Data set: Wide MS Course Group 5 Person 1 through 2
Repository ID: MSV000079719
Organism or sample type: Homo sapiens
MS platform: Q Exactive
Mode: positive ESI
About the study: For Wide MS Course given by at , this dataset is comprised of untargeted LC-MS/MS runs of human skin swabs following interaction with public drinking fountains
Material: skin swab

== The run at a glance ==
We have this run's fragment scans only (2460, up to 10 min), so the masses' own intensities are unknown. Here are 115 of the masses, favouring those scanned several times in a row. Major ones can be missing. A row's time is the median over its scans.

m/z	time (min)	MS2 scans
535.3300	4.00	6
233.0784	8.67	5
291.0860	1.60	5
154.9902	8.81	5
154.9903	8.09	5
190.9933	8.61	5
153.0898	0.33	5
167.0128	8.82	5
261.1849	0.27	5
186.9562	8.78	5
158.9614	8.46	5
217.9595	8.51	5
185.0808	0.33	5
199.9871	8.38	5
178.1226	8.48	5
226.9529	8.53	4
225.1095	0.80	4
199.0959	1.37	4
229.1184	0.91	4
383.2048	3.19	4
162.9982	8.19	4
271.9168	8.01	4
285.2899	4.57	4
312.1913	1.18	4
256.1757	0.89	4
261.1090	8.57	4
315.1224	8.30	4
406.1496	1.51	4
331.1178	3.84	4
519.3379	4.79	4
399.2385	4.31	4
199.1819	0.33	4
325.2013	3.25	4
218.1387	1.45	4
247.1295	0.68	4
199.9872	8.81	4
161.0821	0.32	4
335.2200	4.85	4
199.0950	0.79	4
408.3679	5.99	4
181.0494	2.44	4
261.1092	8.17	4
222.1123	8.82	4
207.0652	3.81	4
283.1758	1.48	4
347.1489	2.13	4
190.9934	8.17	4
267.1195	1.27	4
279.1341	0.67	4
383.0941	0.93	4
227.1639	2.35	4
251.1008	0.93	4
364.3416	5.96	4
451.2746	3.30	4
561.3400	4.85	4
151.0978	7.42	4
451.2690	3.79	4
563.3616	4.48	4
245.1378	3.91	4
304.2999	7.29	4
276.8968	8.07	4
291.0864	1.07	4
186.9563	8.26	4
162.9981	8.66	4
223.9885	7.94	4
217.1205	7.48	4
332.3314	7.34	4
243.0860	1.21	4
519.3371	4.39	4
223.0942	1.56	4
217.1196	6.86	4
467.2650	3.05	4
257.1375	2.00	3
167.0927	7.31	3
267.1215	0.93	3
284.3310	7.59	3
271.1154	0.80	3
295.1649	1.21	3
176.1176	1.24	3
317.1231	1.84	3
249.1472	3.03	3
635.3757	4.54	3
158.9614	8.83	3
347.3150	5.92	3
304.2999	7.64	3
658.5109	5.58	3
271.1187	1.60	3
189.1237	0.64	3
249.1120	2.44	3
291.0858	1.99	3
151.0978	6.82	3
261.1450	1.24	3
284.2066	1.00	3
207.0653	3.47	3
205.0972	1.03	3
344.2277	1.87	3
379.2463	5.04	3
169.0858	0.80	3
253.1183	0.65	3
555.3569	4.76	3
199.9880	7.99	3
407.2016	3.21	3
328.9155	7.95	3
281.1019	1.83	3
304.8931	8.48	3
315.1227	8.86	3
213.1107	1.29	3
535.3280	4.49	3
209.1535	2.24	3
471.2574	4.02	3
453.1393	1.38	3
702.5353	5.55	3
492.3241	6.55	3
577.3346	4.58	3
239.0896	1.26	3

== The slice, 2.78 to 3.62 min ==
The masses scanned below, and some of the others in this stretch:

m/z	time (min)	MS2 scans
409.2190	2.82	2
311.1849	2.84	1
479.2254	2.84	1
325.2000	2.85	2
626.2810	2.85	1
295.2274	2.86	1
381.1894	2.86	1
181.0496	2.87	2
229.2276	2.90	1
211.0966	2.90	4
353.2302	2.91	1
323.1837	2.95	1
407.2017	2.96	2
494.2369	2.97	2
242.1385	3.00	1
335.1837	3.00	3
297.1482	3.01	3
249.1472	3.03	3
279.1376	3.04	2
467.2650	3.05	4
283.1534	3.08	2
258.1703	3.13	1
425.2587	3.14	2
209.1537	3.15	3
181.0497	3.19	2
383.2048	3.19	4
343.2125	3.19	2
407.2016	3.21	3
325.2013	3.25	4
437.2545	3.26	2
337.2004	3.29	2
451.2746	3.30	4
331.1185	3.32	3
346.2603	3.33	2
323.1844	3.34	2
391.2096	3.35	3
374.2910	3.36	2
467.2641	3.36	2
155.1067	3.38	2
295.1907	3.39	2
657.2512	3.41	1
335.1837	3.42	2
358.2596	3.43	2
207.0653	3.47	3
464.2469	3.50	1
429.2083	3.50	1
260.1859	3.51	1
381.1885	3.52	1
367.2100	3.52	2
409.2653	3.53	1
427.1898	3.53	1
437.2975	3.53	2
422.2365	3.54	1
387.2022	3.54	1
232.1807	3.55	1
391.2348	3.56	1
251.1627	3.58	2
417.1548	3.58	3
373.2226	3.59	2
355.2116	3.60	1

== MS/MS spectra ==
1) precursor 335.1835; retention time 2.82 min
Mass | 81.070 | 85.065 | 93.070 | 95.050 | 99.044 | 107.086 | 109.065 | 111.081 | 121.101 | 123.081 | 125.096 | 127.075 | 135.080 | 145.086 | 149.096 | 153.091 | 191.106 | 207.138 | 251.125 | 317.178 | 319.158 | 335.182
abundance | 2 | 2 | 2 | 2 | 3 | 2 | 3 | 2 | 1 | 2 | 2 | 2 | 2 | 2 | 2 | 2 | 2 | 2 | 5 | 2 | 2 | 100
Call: By mass alone: 121.101 C9H13+, 111.081 C7H11O+, 109.065 C7H9O+, 107.086 C8H11+, 99.044 C5H7O2+, 95.050 C6H7O+, 93.070 C7H9+, 85.065 C5H9O+, 81.070 C6H9+.

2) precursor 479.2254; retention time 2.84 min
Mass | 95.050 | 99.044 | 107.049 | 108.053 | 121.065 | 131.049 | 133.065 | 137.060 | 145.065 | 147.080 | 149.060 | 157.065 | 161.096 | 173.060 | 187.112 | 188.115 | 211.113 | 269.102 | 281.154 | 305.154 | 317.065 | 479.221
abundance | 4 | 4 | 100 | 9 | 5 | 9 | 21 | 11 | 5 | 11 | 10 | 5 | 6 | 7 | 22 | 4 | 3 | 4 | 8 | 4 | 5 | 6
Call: Tentatively OCC1OC(OC(CCc2ccc(O)cc2)CC(O)CCc2ccc(O)cc2)C(O)C(O)C1O or a related isomer (C25H34O9, [M+H]+). Confidence 0.52.
Chance of each structure for C25H34O9 [M+H]+: OCC1OC(OC(CCc2ccc(O)cc2)CC(O)CCc2ccc(O)cc2)C(O)C(O)C1O: 0.19; not listed: 0.81
Annotated peaks: 281.154 C19H21O2+; 187.112 C13H15O+; 173.060 C11H9O2+; 161.096 C11H13O+; 157.065 C11H9O+; 149.060 C9H9O2+; 147.080 C10H11O+; 145.065 C10H9O+; 137.060 C8H9O2+; 133.065 C9H9O+; 131.049 C9H7O+; 121.065 C8H9O+; 107.049 C7H7O+

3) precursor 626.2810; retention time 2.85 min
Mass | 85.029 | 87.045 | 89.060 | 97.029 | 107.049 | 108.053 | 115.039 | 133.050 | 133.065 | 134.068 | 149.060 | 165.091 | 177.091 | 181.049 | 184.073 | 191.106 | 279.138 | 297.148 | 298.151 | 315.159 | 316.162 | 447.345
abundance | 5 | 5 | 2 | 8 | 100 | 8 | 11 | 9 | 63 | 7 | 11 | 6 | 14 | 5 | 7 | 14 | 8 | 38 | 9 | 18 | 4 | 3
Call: Likely formula C30H40O13 ([M+NH4]+, ion C30H44NO13+). Confidence 0.99. Likely class: Diarylheptanoids.
Chance of each structure for C30H40O13 [M+NH4]+: O=C(CCc1ccc(O)cc1)CC(CCc1ccc(O)cc1)OC1OC(CO)C(O)C(O)C1OC1OCC(O)(CO)C1O: 0.05; O=C(CCc1ccc(O)cc1)CC(CCc1ccc(O)cc1)OC1OC(COC2OC(CO)C(O)C2O)C(O)C(O)C1O: 0.04; O=C(CCc1ccc(O)cc1)CC(CCc1ccc(O)cc1)OC1OC(COC2OCC(O)(CO)C2O)C(O)C(O)C1O: 0.04; O=C(CCc1ccc(O)cc1)CC(CCc1ccc(O)cc1)OC1OCC(O)C(OC2OC(CO)C(O)C(O)C2O)C1O: 0.03; not listed: 0.84
Annotated peaks: 315.159 C19H23O4+; 297.148 C19H21O3+; 279.138 C19H19O2+; 191.106 C12H15O2+; 181.049 C9H9O4+; 177.091 C11H13O2+; 165.091 C10H13O2+; 149.060 C9H9O2+; 133.065 C9H9O+; 133.050 C5H9O4+; 115.039 C5H7O3+; 107.049 C7H7O+; 97.029 C5H5O2+; 87.045 C4H7O2+; 85.029 C4H5O2+

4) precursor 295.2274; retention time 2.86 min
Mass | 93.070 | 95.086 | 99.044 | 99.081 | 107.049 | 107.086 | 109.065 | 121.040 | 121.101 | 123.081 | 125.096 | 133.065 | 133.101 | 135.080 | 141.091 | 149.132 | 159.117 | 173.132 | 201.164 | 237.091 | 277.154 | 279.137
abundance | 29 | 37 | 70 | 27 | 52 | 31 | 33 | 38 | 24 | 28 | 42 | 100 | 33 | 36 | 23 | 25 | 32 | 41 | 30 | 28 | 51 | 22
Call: Likely formula C18H30O3 ([M+H]+, ion C18H31O3+). Confidence 0.87.
Annotated peaks: 201.164 C15H21+; 159.117 C12H15+; 149.132 C11H17+; 141.091 C8H13O2+; 135.080 C9H11O+; 133.101 C10H13+; 133.065 C9H9O+; 125.096 C8H13O+; 121.101 C9H13+; 109.065 C7H9O+; 107.086 C8H11+; 107.049 C7H7O+; 99.081 C6H11O+; 99.044 C5H7O2+; 95.086 C7H11+; 93.070 C7H9+

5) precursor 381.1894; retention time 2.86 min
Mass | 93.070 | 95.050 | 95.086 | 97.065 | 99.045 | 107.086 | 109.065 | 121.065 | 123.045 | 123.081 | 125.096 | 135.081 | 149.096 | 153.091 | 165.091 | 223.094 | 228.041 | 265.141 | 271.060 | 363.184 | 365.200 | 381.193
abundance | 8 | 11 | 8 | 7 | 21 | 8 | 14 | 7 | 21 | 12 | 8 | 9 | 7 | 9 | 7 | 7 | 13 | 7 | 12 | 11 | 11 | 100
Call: Best ion formula, uncertain: C20H29O7+. This spectrum alone may not be enough to confirm it. Confidence 0.57.
Annotated peaks: 381.193 C20H29O7+ precursor; 165.091 C10H13O2+; 153.091 C9H13O2+; 149.096 C10H13O+; 135.081 C9H11O+; 125.096 C8H13O+; 123.045 C7H7O2+; 121.065 C8H9O+; 109.065 C7H9O+; 107.086 C8H11+; 99.045 C5H7O2+; 97.065 C6H9O+; 95.086 C7H11+; 95.050 C6H7O+; 93.070 C7H9+

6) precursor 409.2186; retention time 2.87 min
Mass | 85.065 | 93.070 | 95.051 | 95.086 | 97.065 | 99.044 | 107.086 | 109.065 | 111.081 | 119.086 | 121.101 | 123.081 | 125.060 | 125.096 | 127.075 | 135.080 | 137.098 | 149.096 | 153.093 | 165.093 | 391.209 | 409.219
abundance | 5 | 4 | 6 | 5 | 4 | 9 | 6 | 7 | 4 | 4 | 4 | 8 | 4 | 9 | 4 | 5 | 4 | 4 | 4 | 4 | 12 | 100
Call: Precursor loses H2O to 391.209. By mass alone: 121.101 C9H13+, 119.086 C9H11+, 111.081 C7H11O+, 109.065 C7H9O+, 107.086 C8H11+, 99.044 C5H7O2+, 97.065 C6H9O+, 95.086 C7H11+, 93.070 C7H9+, 85.065 C5H9O+.

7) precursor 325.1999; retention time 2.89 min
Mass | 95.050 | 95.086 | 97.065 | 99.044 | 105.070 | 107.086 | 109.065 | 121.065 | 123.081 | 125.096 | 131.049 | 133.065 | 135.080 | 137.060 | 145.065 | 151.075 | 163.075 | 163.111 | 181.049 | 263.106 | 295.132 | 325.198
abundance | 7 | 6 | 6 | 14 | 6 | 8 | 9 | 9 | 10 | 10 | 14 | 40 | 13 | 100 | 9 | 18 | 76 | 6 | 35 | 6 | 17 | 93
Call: Candidate ion formulas, none certain: C18H29O5+, score 0.60. Under C18H29O5+: peaks explained: 181.049 C9H9O4+, 163.111 C11H15O+, 163.075 C10H11O2+, 151.075 C9H11O2+, 145.065 C10H9O+, 137.060 C8H9O2+, 135.080 C9H11O+, 133.065 C9H9O+, 131.049 C9H7O+, 125.096 C8H13O+, 121.065 C8H9O+, 109.065 C7H9O+, 107.086 C8H11+, 105.070 C8H9+, 99.044 C5H7O2+, 97.065 C6H9O+, 95.086 C7H11+, 95.050 C6H7O+.

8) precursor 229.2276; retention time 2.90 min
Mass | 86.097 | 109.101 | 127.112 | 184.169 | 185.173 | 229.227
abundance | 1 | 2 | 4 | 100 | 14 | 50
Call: [M+H]+ of C13H28N2O, probably N-[3-(dimethylamino)propyl]octanamide, CCCCCCCC(=O)NCCCN(C)C. Confidence 0.78.
Chance of each structure for C13H28N2O [M+H]+: N-[3-(dimethylamino)propyl]octanamide, CCCCCCCC(=O)NCCCN(C)C: 0.78; not listed: 0.22
Annotated peaks: 229.227 C13H29N2O+ precursor; 184.169 C11H22NO+; 127.112 C8H15O+

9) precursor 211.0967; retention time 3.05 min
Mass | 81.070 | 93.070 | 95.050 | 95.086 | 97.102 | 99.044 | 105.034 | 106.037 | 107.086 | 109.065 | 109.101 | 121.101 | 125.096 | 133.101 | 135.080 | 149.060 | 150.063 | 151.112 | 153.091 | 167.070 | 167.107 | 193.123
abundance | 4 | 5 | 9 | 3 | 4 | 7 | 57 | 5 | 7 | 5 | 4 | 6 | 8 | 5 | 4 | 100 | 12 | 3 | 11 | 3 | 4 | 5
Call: [M+H]+ of C11H14O4; best candidate, uncertain: 2-(2-Hydroxyethoxy)ethyl benzoate, O=C(OCCOCCO)c1ccccc1. Confidence 0.53. Likely class: Benzene and substituted derivatives.
Chance of each structure for C11H14O4 [M+H]+: 2-(2-Hydroxyethoxy)ethyl benzoate, O=C(OCCOCCO)c1ccccc1: 0.53; not listed: 0.47
Annotated peaks: 167.107 C10H15O2+; 153.091 C9H13O2+; 149.060 C9H9O2+; 135.080 C9H11O+; 133.101 C10H13+; 125.096 C8H13O+; 121.101 C9H13+; 109.101 C8H13+; 109.065 C7H9O+; 107.086 C8H11+; 105.034 C7H5O+; 99.044 C5H7O2+; 95.050 C6H7O+; 93.070 C7H9+

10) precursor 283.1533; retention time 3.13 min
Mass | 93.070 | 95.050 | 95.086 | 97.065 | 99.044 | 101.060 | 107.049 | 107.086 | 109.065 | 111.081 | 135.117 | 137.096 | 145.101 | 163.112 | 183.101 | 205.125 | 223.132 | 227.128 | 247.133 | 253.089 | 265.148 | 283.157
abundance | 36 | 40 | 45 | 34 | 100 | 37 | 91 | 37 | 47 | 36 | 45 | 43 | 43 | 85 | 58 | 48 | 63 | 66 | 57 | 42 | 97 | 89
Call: Precursor loses 2 H2O to 247.133, C2H4O2 to 223.132, C6H10O4 to 137.096. By mass alone: 145.101 C11H13+, 135.117 C10H15+, 111.081 C7H11O+, 109.065 C7H9O+, 107.086 C8H11+, 107.049 C7H7O+, 101.060 C5H9O2+, 99.044 C5H7O2+, 97.065 C6H9O+, 95.086 C7H11+, 95.050 C6H7O+, 93.070 C7H9+.

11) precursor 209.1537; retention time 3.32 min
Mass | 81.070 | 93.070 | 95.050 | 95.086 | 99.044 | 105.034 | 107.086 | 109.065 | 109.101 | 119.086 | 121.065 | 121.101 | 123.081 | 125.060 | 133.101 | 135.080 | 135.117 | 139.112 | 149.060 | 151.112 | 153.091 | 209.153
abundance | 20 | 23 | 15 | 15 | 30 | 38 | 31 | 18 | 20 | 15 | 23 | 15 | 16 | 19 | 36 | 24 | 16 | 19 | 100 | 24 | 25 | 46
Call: Likely formula C13H20O2 ([M+H]+, ion C13H21O2+). Confidence 0.82.
Chance of each structure for C13H20O2 [M+H]+: CC(=O)C=CC12OC1(C)CCCC2(C)C: 0.10; CC1=CC(=O)CC(C)(C)C1C=CC(C)O: 0.06; not listed: 0.84
Annotated peaks: 209.153 C13H21O2+ precursor; 153.091 C9H13O2+; 151.112 C10H15O+; 139.112 C9H15O+; 135.117 C10H15+; 135.080 C9H11O+; 133.101 C10H13+; 125.060 C7H9O2+; 121.101 C9H13+; 121.065 C8H9O+; 119.086 C9H11+; 109.101 C8H13+; 109.065 C7H9O+; 107.086 C8H11+; 105.034 C7H5O+; 99.044 C5H7O2+; 95.086 C7H11+; 95.050 C6H7O+; 93.070 C7H9+; 81.070 C6H9+

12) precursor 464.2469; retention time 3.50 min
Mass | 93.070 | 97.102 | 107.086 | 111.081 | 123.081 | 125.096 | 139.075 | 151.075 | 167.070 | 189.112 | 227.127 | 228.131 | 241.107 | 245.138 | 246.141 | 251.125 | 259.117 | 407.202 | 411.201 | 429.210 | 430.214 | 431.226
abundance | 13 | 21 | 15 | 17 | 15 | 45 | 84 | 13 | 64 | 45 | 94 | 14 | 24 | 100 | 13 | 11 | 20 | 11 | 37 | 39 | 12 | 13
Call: Best ion formula, uncertain: C21H38NO10+.
Annotated peaks: 429.210 C21H33O9+; 411.201 C21H31O8+; 259.117 C12H19O6+; 245.138 C12H21O5+; 241.107 C12H17O5+; 227.127 C12H19O4+; 189.112 C9H17O4+; 167.070 C9H11O3+; 151.075 C9H11O2+; 139.075 C8H11O2+; 125.096 C8H13O+; 111.081 C7H11O+; 107.086 C8H11+; 97.102 C7H13+; 93.070 C7H9+

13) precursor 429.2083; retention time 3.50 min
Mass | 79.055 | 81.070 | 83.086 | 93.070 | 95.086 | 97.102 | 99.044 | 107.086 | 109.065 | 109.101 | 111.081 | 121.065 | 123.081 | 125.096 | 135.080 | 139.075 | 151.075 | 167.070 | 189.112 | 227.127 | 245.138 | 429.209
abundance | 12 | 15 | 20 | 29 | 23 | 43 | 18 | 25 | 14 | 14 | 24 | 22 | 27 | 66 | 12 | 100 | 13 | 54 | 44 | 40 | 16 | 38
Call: By mass alone: 111.081 C7H11O+, 109.101 C8H13+, 107.086 C8H11+, 99.044 C5H7O2+, 97.102 C7H13+, 95.086 C7H11+, 93.070 C7H9+, 83.086 C6H11+, 81.070 C6H9+, 79.055 C6H7+. Candidate ion formulas, none certain: C19H34NaO9+, score 0.49; C25H33O4S+, score 0.23.

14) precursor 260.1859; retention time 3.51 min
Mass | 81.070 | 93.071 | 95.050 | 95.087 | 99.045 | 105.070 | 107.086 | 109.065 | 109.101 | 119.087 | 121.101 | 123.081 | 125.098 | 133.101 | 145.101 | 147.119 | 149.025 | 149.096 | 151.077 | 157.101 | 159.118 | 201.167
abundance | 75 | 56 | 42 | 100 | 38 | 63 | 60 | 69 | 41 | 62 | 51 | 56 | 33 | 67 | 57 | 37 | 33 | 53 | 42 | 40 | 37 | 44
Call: Best ion formula, uncertain: C13H26NO4+. This spectrum alone may not be enough to confirm it.

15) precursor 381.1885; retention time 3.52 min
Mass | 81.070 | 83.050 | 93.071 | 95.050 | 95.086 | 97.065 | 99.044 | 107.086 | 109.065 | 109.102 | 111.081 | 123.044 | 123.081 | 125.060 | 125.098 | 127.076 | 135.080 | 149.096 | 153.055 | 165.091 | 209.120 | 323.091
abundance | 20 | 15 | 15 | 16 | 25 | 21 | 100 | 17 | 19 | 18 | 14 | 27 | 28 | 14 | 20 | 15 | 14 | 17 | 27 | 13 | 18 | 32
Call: By mass alone: 111.081 C7H11O+, 109.102 C8H13+, 109.065 C7H9O+, 107.086 C8H11+, 99.044 C5H7O2+, 97.065 C6H9O+, 95.086 C7H11+, 95.050 C6H7O+, 83.050 C5H7O+, 81.070 C6H9+.

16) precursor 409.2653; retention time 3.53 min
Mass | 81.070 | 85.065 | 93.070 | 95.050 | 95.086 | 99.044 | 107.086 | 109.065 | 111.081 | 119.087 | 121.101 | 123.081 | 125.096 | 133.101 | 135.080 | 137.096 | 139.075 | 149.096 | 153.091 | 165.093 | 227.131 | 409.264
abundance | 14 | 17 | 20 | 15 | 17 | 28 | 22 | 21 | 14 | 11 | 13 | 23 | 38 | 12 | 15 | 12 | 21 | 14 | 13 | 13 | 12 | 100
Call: By mass alone: 133.101 C10H13+, 121.101 C9H13+, 111.081 C7H11O+, 109.065 C7H9O+, 107.086 C8H11+, 99.044 C5H7O2+, 95.086 C7H11+, 95.050 C6H7O+, 93.070 C7H9+, 85.065 C5H9O+, 81.070 C6H9+.

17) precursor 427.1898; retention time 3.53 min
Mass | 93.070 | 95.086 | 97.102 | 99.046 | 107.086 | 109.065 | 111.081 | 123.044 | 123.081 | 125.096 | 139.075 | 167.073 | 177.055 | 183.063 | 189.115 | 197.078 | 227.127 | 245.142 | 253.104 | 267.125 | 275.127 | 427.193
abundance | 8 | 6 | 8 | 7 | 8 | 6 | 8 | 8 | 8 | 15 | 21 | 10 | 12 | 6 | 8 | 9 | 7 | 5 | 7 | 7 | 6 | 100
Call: By mass alone: 111.081 C7H11O+, 109.065 C7H9O+, 107.086 C8H11+, 97.102 C7H13+, 95.086 C7H11+, 93.070 C7H9+.

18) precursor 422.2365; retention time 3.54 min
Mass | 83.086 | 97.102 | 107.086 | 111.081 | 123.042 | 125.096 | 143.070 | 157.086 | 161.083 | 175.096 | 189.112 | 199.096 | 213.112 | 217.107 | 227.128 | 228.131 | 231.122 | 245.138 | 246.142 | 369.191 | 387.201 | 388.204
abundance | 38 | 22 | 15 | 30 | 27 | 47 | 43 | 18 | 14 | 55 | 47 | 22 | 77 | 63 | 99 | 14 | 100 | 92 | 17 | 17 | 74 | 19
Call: Best ion formula, uncertain: C19H36NO9+.
Annotated peaks: 387.201 C19H31O8+; 369.191 C19H29O7+; 245.138 C12H21O5+; 231.122 C11H19O5+; 227.128 C12H19O4+; 217.107 C10H17O5+; 213.112 C11H17O4+; 199.096 C10H15O4+; 189.112 C9H17O4+; 175.096 C8H15O4+; 161.083 C10H11NO+•; 157.086 C8H13O3+; 143.070 C7H11O3+; 125.096 C8H13O+; 111.081 C7H11O+; 107.086 C8H11+; 97.102 C7H13+; 83.086 C6H11+

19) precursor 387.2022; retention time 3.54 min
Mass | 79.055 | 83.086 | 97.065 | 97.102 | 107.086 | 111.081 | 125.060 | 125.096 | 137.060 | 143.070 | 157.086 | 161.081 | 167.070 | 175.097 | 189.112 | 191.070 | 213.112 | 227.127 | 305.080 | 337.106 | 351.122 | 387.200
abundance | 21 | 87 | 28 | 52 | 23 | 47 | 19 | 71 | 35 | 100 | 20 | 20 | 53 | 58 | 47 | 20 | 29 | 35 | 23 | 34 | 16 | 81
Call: By mass alone: 111.081 C7H11O+, 107.086 C8H11+, 97.102 C7H13+, 97.065 C6H9O+, 83.086 C6H11+, 79.055 C6H7+. Candidate ion formulas, none certain: C19H31O8+, score 0.32.

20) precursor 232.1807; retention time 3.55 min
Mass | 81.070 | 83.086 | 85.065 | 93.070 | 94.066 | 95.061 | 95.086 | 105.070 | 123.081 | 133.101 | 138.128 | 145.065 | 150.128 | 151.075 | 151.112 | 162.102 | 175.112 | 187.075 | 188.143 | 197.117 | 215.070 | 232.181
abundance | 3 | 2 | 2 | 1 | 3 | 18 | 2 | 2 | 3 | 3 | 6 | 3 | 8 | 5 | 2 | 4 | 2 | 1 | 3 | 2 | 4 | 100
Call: Likely formula C14H21N3 ([M+H]+, ion C14H22N3+). This scan alone may not settle the call. Confidence 0.77.
Annotated peaks: 232.181 C14H22N3+ precursor; 188.143 C13H18N+; 162.102 C9H12N3+; 150.128 C10H16N+; 138.128 C9H16N+; 133.101 C10H13+; 105.070 C8H9+; 95.086 C7H11+; 95.061 C5H7N2+; 94.066 C6H8N+; 93.070 C7H9+; 83.086 C6H11+; 81.070 C6H9+

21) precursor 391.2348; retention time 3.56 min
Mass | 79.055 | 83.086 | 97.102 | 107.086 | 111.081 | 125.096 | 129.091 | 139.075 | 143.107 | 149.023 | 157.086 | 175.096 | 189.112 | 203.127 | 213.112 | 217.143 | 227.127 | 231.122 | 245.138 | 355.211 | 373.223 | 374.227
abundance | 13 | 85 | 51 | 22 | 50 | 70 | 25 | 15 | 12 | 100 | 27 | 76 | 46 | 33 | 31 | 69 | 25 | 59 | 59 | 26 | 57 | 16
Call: Best ion formula, uncertain: C19H35O8+.
Annotated peaks: 373.223 C19H33O7+; 355.211 C19H31O6+; 245.138 C12H21O5+; 231.122 C11H19O5+; 227.127 C12H19O4+; 217.143 C11H21O4+; 213.112 C11H17O4+; 203.127 C10H19O4+; 189.112 C9H17O4+; 175.096 C8H15O4+; 157.086 C8H13O3+; 149.023 C8H5O3+; 143.107 C8H15O2+; 139.075 C8H11O2+; 129.091 C7H13O2+; 125.096 C8H13O+; 111.081 C7H11O+; 107.086 C8H11+; 97.102 C7H13+; 83.086 C6H11+; 79.055 C6H7+

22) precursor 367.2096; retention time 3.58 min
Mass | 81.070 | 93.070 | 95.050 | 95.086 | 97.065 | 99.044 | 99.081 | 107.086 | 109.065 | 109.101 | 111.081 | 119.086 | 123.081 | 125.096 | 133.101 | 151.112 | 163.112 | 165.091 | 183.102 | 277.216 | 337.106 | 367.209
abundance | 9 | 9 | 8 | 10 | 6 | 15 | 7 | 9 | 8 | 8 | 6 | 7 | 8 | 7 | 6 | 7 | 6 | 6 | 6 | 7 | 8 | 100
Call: By mass alone: 133.101 C10H13+, 119.086 C9H11+, 109.101 C8H13+, 107.086 C8H11+, 99.081 C6H11O+, 99.044 C5H7O2+, 97.065 C6H9O+, 95.086 C7H11+, 95.050 C6H7O+, 93.070 C7H9+, 81.070 C6H9+. Candidate ion formulas, none certain: C20H31O6+, score 0.29.

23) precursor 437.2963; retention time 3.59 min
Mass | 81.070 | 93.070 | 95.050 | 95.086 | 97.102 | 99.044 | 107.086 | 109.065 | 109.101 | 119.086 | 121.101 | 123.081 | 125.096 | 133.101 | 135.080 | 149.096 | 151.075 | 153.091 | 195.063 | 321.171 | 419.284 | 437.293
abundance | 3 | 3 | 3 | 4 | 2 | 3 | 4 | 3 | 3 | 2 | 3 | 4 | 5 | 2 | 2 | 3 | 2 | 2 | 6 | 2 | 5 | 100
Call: By mass alone: 133.101 C10H13+, 121.101 C9H13+, 119.086 C9H11+, 109.101 C8H13+, 107.086 C8H11+, 99.044 C5H7O2+, 97.102 C7H13+, 95.086 C7H11+, 95.050 C6H7O+, 93.070 C7H9+, 81.070 C6H9+.

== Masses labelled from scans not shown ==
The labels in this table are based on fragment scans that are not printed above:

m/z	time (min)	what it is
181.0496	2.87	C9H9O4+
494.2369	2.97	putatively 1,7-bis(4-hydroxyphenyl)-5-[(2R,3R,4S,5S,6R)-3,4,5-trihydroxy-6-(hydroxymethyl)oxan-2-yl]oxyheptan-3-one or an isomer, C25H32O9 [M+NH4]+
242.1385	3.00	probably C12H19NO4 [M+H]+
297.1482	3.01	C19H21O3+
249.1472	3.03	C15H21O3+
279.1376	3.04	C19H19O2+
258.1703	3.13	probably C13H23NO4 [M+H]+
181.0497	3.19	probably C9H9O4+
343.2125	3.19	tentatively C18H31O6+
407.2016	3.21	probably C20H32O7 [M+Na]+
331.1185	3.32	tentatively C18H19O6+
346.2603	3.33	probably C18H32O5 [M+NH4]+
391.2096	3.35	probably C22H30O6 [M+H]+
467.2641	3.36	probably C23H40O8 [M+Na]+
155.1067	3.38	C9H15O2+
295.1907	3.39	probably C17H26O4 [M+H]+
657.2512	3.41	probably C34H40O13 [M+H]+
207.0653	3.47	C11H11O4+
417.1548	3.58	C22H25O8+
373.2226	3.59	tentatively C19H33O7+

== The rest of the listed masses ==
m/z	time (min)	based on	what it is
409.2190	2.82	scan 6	unknown
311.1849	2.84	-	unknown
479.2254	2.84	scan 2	tentatively OCC1OC(OC(CCc2ccc(O)cc2)CC(O)CCc2ccc(O)cc2)C(O)C(O)C1O or an isomer, C25H34O9 [M+H]+
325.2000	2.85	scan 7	unknown
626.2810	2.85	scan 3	probably C30H40O13 [M+NH4]+
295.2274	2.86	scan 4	probably C18H30O3 [M+H]+
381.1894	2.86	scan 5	tentatively C20H29O7+
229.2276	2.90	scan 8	likely N-[3-(dimethylamino)propyl]octanamide, C13H28N2O [M+H]+, usually a lab contaminant
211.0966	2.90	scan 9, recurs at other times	tentatively 2-(2-Hydroxyethoxy)ethyl benzoate, C11H14O4 [M+H]+, usually a lab contaminant (perhaps background, or a peak's tail)
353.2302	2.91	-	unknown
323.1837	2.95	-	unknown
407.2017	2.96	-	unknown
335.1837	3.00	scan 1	unknown
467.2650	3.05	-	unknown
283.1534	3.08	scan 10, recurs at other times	unknown (perhaps background, or a peak's tail)
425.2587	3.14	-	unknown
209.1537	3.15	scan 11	probably C13H20O2 [M+H]+
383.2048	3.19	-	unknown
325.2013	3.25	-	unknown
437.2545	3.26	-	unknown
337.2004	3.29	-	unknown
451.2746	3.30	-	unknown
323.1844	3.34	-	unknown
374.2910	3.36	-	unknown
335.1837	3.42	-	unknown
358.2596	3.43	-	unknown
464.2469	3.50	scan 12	tentatively C21H38NO10+
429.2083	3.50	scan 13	unknown
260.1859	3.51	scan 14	tentatively C13H26NO4+
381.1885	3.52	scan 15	unknown
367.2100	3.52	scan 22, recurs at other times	unknown (perhaps background, or a peak's tail)
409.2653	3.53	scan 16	unknown
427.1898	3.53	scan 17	unknown
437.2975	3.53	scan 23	unknown
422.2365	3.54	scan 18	tentatively C19H36NO9+
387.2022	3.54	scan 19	unknown
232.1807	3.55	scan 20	probably C14H21N3 [M+H]+
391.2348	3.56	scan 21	tentatively C19H35O8+
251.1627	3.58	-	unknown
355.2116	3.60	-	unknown